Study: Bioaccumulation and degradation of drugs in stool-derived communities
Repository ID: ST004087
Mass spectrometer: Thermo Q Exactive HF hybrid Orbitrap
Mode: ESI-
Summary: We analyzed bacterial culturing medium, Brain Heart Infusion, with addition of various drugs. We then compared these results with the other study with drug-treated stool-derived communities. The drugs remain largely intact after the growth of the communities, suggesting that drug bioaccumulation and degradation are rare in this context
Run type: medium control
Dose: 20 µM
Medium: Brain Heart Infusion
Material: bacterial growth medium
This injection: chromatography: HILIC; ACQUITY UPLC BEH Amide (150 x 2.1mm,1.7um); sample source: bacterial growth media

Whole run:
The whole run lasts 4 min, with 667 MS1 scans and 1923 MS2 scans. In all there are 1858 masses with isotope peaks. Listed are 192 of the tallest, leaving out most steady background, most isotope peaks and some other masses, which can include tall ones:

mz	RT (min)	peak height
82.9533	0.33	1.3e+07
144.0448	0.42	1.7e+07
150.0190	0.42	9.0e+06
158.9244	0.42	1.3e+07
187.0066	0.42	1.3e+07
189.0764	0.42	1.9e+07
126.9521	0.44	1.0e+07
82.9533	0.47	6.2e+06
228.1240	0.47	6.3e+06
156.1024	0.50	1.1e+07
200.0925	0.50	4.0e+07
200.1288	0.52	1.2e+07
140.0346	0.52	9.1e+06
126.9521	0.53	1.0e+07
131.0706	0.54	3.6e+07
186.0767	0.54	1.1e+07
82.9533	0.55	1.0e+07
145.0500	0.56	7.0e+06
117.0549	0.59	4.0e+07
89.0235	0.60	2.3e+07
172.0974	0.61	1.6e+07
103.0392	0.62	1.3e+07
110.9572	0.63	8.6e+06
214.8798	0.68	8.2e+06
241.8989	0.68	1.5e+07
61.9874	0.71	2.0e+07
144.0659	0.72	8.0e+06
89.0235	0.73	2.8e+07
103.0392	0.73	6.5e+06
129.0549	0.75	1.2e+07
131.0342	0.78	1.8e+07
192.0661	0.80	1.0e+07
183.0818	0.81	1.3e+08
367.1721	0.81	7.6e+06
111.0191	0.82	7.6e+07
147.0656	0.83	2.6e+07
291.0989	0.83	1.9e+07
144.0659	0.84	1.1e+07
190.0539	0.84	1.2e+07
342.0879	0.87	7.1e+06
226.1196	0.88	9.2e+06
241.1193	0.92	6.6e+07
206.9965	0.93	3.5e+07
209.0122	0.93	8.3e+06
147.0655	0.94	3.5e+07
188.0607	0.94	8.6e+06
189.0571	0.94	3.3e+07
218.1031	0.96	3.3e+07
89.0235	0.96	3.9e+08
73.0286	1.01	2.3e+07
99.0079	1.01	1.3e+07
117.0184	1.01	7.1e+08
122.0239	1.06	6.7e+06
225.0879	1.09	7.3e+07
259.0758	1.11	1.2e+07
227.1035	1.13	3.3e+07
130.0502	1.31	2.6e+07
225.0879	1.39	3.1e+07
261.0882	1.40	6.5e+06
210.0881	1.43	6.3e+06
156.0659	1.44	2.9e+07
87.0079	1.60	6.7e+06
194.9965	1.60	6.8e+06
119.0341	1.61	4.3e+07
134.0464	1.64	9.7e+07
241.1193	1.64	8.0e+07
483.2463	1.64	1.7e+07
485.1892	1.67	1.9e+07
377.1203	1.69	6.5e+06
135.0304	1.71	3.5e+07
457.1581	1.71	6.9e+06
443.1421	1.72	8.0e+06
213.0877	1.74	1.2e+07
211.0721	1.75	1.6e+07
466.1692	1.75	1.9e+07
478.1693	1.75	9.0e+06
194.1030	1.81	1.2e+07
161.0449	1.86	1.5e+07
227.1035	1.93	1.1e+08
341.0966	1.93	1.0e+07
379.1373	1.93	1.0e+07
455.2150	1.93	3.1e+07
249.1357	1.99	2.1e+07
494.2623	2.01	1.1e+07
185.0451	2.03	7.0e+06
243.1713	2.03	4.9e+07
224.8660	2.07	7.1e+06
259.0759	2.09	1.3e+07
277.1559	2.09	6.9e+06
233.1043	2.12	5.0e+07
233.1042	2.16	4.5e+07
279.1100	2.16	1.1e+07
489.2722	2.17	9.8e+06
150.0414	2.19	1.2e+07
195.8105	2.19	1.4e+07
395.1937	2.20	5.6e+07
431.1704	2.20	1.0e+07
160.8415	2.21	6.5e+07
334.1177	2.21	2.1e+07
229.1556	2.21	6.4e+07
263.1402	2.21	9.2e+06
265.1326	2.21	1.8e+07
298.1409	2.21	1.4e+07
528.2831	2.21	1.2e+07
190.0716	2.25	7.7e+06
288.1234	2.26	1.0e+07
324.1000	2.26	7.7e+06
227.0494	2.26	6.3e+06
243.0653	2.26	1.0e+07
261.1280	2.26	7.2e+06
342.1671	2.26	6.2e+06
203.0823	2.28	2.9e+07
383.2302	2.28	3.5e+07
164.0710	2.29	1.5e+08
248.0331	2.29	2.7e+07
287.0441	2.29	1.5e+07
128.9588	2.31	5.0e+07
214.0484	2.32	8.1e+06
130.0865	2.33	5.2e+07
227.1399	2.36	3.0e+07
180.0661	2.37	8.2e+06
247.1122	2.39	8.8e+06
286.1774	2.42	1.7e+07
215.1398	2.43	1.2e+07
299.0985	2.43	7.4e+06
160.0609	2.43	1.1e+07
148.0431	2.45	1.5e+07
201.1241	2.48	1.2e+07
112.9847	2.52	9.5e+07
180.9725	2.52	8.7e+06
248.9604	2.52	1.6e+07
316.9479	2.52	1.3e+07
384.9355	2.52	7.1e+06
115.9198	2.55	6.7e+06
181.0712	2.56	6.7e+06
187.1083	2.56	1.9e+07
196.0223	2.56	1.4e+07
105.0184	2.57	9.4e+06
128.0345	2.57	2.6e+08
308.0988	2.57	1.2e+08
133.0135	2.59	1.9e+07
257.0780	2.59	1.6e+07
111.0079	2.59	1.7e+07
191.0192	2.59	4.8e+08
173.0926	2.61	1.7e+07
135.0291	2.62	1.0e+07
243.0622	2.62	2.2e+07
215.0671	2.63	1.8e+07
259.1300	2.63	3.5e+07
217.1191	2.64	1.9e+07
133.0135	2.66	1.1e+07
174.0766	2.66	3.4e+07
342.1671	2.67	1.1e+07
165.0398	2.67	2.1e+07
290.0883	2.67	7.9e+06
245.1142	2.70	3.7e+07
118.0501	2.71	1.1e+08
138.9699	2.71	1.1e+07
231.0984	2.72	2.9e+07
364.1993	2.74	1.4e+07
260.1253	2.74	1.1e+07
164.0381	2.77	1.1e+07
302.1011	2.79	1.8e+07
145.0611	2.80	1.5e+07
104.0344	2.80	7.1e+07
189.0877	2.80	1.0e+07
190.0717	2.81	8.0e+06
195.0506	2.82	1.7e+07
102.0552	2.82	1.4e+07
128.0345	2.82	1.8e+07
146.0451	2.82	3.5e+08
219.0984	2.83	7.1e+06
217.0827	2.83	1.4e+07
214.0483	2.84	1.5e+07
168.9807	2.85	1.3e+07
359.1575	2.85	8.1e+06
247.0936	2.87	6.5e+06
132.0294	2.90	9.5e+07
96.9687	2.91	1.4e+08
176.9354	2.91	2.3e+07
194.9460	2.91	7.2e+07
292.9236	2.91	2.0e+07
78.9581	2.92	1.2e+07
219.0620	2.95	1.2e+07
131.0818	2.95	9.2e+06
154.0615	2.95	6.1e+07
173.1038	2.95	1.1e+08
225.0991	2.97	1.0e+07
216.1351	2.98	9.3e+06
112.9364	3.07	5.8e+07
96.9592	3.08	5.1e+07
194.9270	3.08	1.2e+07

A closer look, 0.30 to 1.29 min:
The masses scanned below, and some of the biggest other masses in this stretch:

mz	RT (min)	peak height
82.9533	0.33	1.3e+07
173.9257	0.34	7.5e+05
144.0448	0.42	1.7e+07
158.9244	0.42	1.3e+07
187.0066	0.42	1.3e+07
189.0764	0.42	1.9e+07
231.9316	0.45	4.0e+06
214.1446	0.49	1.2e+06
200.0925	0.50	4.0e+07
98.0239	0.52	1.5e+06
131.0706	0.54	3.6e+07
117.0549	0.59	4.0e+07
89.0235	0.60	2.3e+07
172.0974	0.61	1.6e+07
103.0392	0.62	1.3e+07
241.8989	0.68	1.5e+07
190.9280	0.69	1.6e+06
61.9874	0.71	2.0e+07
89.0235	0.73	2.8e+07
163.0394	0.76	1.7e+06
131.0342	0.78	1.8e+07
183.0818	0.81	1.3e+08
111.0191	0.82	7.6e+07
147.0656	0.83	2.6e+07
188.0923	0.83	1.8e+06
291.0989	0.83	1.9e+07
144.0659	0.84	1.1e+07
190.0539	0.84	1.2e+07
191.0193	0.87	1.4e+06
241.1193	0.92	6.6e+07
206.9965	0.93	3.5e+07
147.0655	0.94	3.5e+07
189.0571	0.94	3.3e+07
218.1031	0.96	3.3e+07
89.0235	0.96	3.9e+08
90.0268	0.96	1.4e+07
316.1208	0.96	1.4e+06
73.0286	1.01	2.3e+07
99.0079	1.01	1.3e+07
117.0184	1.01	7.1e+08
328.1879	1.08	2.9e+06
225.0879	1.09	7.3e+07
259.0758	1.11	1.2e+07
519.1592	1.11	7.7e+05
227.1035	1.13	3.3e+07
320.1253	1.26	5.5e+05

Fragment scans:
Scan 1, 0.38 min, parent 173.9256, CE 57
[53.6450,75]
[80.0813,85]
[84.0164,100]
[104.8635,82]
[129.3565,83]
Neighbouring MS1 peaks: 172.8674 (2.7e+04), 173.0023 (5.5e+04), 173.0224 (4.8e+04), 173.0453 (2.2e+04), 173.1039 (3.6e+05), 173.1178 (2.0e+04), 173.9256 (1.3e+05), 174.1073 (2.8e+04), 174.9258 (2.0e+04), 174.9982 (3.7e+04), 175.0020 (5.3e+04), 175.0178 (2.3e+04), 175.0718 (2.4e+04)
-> Reads as metal adduct ion. A better scan would help confirm this. Confidence 0.84.

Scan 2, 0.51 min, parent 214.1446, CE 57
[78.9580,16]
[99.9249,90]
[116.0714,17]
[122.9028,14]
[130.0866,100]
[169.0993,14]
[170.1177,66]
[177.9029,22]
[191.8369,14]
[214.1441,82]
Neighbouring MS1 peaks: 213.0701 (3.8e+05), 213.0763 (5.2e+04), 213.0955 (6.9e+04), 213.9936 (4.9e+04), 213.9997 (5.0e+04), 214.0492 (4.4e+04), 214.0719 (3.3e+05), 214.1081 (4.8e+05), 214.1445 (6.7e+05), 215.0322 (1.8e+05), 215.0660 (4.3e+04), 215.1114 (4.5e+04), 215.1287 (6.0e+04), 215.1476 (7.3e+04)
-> Likely formula C11H21NO3 ([M-H]-, ion C11H20NO3-). A better scan would help confirm this. Confidence 0.92. The spectrum may be mixed.
Candidates for C11H21NO3 [M-H]-, with the chance of each:
- 4-methyl-2-(pentanoylamino)pentanoic acid, CCCCC(=O)NC(CC(C)C)C(=O)O (in silico) 0.07
- Val-C6:0, CCCCCC(=O)NC(C(=O)O)C(C)C 0.04
- none of these 0.89
Peaks:
- 116.0714 C5H10NO2-
- 130.0866 C6H12NO2-
- 170.1177 C9H16NO2-
- 214.1441 precursor

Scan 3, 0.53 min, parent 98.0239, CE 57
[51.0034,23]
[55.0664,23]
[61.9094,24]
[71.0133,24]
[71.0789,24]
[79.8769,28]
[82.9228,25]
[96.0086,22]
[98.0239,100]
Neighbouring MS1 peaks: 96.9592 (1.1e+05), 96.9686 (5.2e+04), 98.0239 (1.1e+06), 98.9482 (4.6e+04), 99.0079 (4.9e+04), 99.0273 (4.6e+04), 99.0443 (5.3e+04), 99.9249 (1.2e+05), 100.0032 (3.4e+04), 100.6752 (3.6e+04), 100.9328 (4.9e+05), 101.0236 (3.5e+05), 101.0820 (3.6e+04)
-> Tentative composition C4H4NO2-. This ion alone may not settle the call. Some main peaks are unassigned, so the spectrum may be mixed.

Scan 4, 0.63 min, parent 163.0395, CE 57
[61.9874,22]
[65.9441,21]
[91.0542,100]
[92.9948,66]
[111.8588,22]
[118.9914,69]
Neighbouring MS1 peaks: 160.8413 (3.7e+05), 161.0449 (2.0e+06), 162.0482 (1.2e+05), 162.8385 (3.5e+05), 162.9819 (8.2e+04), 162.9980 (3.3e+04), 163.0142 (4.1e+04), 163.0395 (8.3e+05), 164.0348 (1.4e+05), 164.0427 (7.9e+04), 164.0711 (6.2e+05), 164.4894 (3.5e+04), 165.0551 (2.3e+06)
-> Composition C9H7O3-; not identified further.

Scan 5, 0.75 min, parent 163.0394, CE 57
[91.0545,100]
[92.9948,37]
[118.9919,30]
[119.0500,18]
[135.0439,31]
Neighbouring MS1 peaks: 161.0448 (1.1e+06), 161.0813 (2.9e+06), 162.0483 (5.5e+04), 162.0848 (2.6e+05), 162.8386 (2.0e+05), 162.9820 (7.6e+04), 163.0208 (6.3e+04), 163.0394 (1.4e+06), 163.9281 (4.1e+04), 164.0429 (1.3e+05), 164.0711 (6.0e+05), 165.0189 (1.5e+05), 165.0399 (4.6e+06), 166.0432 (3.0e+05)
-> Likely Phenylpyruvic acid, O=C(O)C(=O)Cc1ccccc1 (C9H8O3, [M-H]-). Confidence 0.73.
Candidates for C9H8O3 [M-H]-, with the chance of each:
- Phenylpyruvic acid, O=C(O)C(=O)Cc1ccccc1 0.73
- none of these 0.27
Peaks:
- 91.0545 C7H7- (piece *Cc1ccccc1)
- 119.0500 C8H7O-
- 135.0439 C8H7O2-

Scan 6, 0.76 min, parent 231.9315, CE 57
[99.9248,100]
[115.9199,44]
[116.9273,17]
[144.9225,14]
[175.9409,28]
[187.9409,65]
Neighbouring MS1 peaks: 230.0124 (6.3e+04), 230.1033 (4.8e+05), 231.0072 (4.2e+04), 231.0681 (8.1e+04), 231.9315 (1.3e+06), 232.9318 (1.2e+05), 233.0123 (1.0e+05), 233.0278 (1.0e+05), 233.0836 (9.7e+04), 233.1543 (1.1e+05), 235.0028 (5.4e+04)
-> Reads as inorganic or metal-containing ion. Confidence 0.80.

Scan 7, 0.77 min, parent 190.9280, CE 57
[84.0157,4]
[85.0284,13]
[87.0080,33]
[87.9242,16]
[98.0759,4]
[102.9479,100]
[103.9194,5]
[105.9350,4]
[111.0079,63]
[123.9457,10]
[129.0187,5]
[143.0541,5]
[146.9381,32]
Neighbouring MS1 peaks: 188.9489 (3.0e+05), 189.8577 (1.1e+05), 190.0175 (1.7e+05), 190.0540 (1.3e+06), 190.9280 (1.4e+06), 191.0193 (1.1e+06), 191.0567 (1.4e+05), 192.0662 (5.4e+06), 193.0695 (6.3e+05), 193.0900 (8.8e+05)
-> Reads as inorganic or metal-containing ion. Confidence 0.80.

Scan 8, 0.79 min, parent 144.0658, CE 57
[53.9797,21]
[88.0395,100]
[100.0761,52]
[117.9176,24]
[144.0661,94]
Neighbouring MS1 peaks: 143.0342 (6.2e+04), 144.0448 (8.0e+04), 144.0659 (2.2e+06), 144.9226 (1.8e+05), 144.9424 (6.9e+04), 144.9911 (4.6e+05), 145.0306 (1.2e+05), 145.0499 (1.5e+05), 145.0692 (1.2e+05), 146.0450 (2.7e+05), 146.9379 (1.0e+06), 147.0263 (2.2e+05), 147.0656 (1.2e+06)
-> Likely formula C6H11NO3 ([M-H]-, ion C6H10NO3-). Confidence 0.89.
Candidates for C6H11NO3 [M-H]-, with the chance of each:
- N-Propionylalanine, CCC(=O)NC(C)C(=O)O 0.26
- ethyl(propanoyl)carbamic acid, CCC(=O)N(CC)C(=O)O 0.07
- none of these 0.67
Peaks:
- 88.0395 C3H6NO2-
- 100.0761 C5H10NO-
- 144.0661 precursor

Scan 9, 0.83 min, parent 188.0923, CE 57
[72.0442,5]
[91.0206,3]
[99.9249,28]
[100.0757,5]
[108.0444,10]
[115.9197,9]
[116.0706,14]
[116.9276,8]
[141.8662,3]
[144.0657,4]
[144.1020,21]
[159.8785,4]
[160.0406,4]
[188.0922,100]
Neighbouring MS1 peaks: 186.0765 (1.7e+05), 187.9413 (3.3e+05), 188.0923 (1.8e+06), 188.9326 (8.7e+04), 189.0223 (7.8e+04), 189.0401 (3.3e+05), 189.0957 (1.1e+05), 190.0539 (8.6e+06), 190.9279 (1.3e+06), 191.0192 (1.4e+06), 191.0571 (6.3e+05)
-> Composition C8H14NO4-; not identified further.

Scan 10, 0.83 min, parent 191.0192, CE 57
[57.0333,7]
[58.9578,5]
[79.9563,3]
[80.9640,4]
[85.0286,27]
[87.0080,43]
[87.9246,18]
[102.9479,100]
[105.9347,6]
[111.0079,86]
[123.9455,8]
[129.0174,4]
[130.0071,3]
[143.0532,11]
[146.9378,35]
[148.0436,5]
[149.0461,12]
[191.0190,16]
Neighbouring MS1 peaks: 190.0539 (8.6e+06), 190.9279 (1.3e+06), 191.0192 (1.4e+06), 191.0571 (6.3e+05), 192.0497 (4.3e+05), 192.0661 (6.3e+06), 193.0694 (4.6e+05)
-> Composition C6H7O7-; not identified further. A better scan would help confirm this. The spectrum may be mixed.

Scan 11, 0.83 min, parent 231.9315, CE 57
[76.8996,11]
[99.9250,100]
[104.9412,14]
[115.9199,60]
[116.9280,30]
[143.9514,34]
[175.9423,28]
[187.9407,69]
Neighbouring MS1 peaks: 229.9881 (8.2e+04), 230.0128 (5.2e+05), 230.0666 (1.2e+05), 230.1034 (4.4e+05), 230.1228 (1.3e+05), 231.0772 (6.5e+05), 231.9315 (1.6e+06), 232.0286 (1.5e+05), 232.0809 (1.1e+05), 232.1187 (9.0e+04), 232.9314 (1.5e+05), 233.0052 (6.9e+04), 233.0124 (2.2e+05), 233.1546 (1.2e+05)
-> Reads as inorganic or metal-containing ion. Confidence 0.80.

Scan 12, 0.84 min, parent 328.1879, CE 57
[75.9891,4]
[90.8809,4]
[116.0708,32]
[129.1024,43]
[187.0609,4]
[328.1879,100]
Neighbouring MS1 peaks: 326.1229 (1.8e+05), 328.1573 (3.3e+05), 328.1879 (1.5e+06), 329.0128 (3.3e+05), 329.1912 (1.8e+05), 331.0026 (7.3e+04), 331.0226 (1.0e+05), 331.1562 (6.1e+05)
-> Tentative composition C15H26N3O5-. Confidence 0.59.
Peaks:
- 116.0708 C5H10NO2-
- 129.1024 C6H13N2O-
- 187.0609 C8H11O5-
- 328.1879 precursor

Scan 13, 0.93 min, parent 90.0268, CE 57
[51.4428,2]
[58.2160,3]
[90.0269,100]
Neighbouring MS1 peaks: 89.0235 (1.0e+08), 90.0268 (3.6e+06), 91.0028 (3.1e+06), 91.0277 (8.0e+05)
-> Tentative composition C3H5O3-. The selected precursor is its M+1 isotope peak.

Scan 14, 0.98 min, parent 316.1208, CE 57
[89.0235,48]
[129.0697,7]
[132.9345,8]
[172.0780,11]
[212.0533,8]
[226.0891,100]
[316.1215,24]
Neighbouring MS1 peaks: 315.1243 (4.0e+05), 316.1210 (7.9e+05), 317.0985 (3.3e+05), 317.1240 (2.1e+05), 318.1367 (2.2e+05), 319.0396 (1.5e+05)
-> Formula candidates: C14H22NO5S-, score 0.47. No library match.

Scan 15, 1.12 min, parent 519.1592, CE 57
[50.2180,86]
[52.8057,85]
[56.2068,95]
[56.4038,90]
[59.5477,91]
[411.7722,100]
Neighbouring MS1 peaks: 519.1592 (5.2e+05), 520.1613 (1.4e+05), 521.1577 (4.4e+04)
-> Composition C20H31N4O8S2-; not identified further. This ion alone may not settle the call. Some main peaks are unassigned, so the spectrum may be mixed.

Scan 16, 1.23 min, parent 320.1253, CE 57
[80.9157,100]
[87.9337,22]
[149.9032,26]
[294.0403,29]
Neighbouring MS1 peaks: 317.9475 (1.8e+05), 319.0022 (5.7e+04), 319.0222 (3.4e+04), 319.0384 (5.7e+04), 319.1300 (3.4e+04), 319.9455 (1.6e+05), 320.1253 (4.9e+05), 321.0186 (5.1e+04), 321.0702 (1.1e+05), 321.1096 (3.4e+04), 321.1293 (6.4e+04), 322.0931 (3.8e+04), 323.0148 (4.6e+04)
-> Composition C15H18N3O5-; not identified further. This ion alone may not settle the call. Some main peaks are unassigned, so the spectrum may be mixed.

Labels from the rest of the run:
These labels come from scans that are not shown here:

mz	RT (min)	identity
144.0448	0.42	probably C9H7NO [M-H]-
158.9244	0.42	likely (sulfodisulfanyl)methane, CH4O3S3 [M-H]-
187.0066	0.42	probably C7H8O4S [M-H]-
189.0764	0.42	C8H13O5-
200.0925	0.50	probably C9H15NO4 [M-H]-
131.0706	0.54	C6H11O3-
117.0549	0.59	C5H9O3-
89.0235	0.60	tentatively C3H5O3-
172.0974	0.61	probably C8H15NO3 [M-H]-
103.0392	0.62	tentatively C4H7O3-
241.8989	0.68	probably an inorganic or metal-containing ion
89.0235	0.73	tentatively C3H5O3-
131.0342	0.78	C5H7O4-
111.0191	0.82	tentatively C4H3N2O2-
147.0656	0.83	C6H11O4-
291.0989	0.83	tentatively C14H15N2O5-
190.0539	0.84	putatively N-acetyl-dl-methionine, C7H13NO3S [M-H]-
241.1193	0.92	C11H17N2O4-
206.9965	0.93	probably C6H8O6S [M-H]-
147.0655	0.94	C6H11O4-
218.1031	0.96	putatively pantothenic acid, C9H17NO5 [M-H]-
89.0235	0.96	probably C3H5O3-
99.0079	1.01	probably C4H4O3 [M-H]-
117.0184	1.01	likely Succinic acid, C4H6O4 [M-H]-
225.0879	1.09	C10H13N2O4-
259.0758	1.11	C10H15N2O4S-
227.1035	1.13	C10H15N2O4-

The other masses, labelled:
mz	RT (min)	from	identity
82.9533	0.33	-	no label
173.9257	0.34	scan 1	probably a metal adduct ion
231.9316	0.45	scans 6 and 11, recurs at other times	probably an inorganic or metal-containing ion (perhaps background, or a peak's tail)
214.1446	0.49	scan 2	probably C11H21NO3 [M-H]- (the spectrum may be mixed)
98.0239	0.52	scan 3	tentatively C4H4NO2- (the spectrum may be mixed)
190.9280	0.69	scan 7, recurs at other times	probably an inorganic or metal-containing ion (perhaps background, or a peak's tail)
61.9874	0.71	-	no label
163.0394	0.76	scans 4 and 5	likely Phenylpyruvic acid, C9H8O3 [M-H]-
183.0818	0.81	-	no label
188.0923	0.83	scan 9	probably C8H14NO4-
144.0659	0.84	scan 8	probably C6H11NO3 [M-H]-
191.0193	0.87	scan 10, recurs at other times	probably C6H7O7- (the spectrum may be mixed) (perhaps background, or a peak's tail)
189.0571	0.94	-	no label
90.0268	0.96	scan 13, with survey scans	probably an isotope peak of 89.0235
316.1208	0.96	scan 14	no label
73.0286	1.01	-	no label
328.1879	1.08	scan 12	tentatively C15H26N3O5-
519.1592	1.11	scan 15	probably C20H31N4O8S2- (the spectrum may be mixed)
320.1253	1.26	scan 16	probably C15H18N3O5- (the spectrum may be mixed)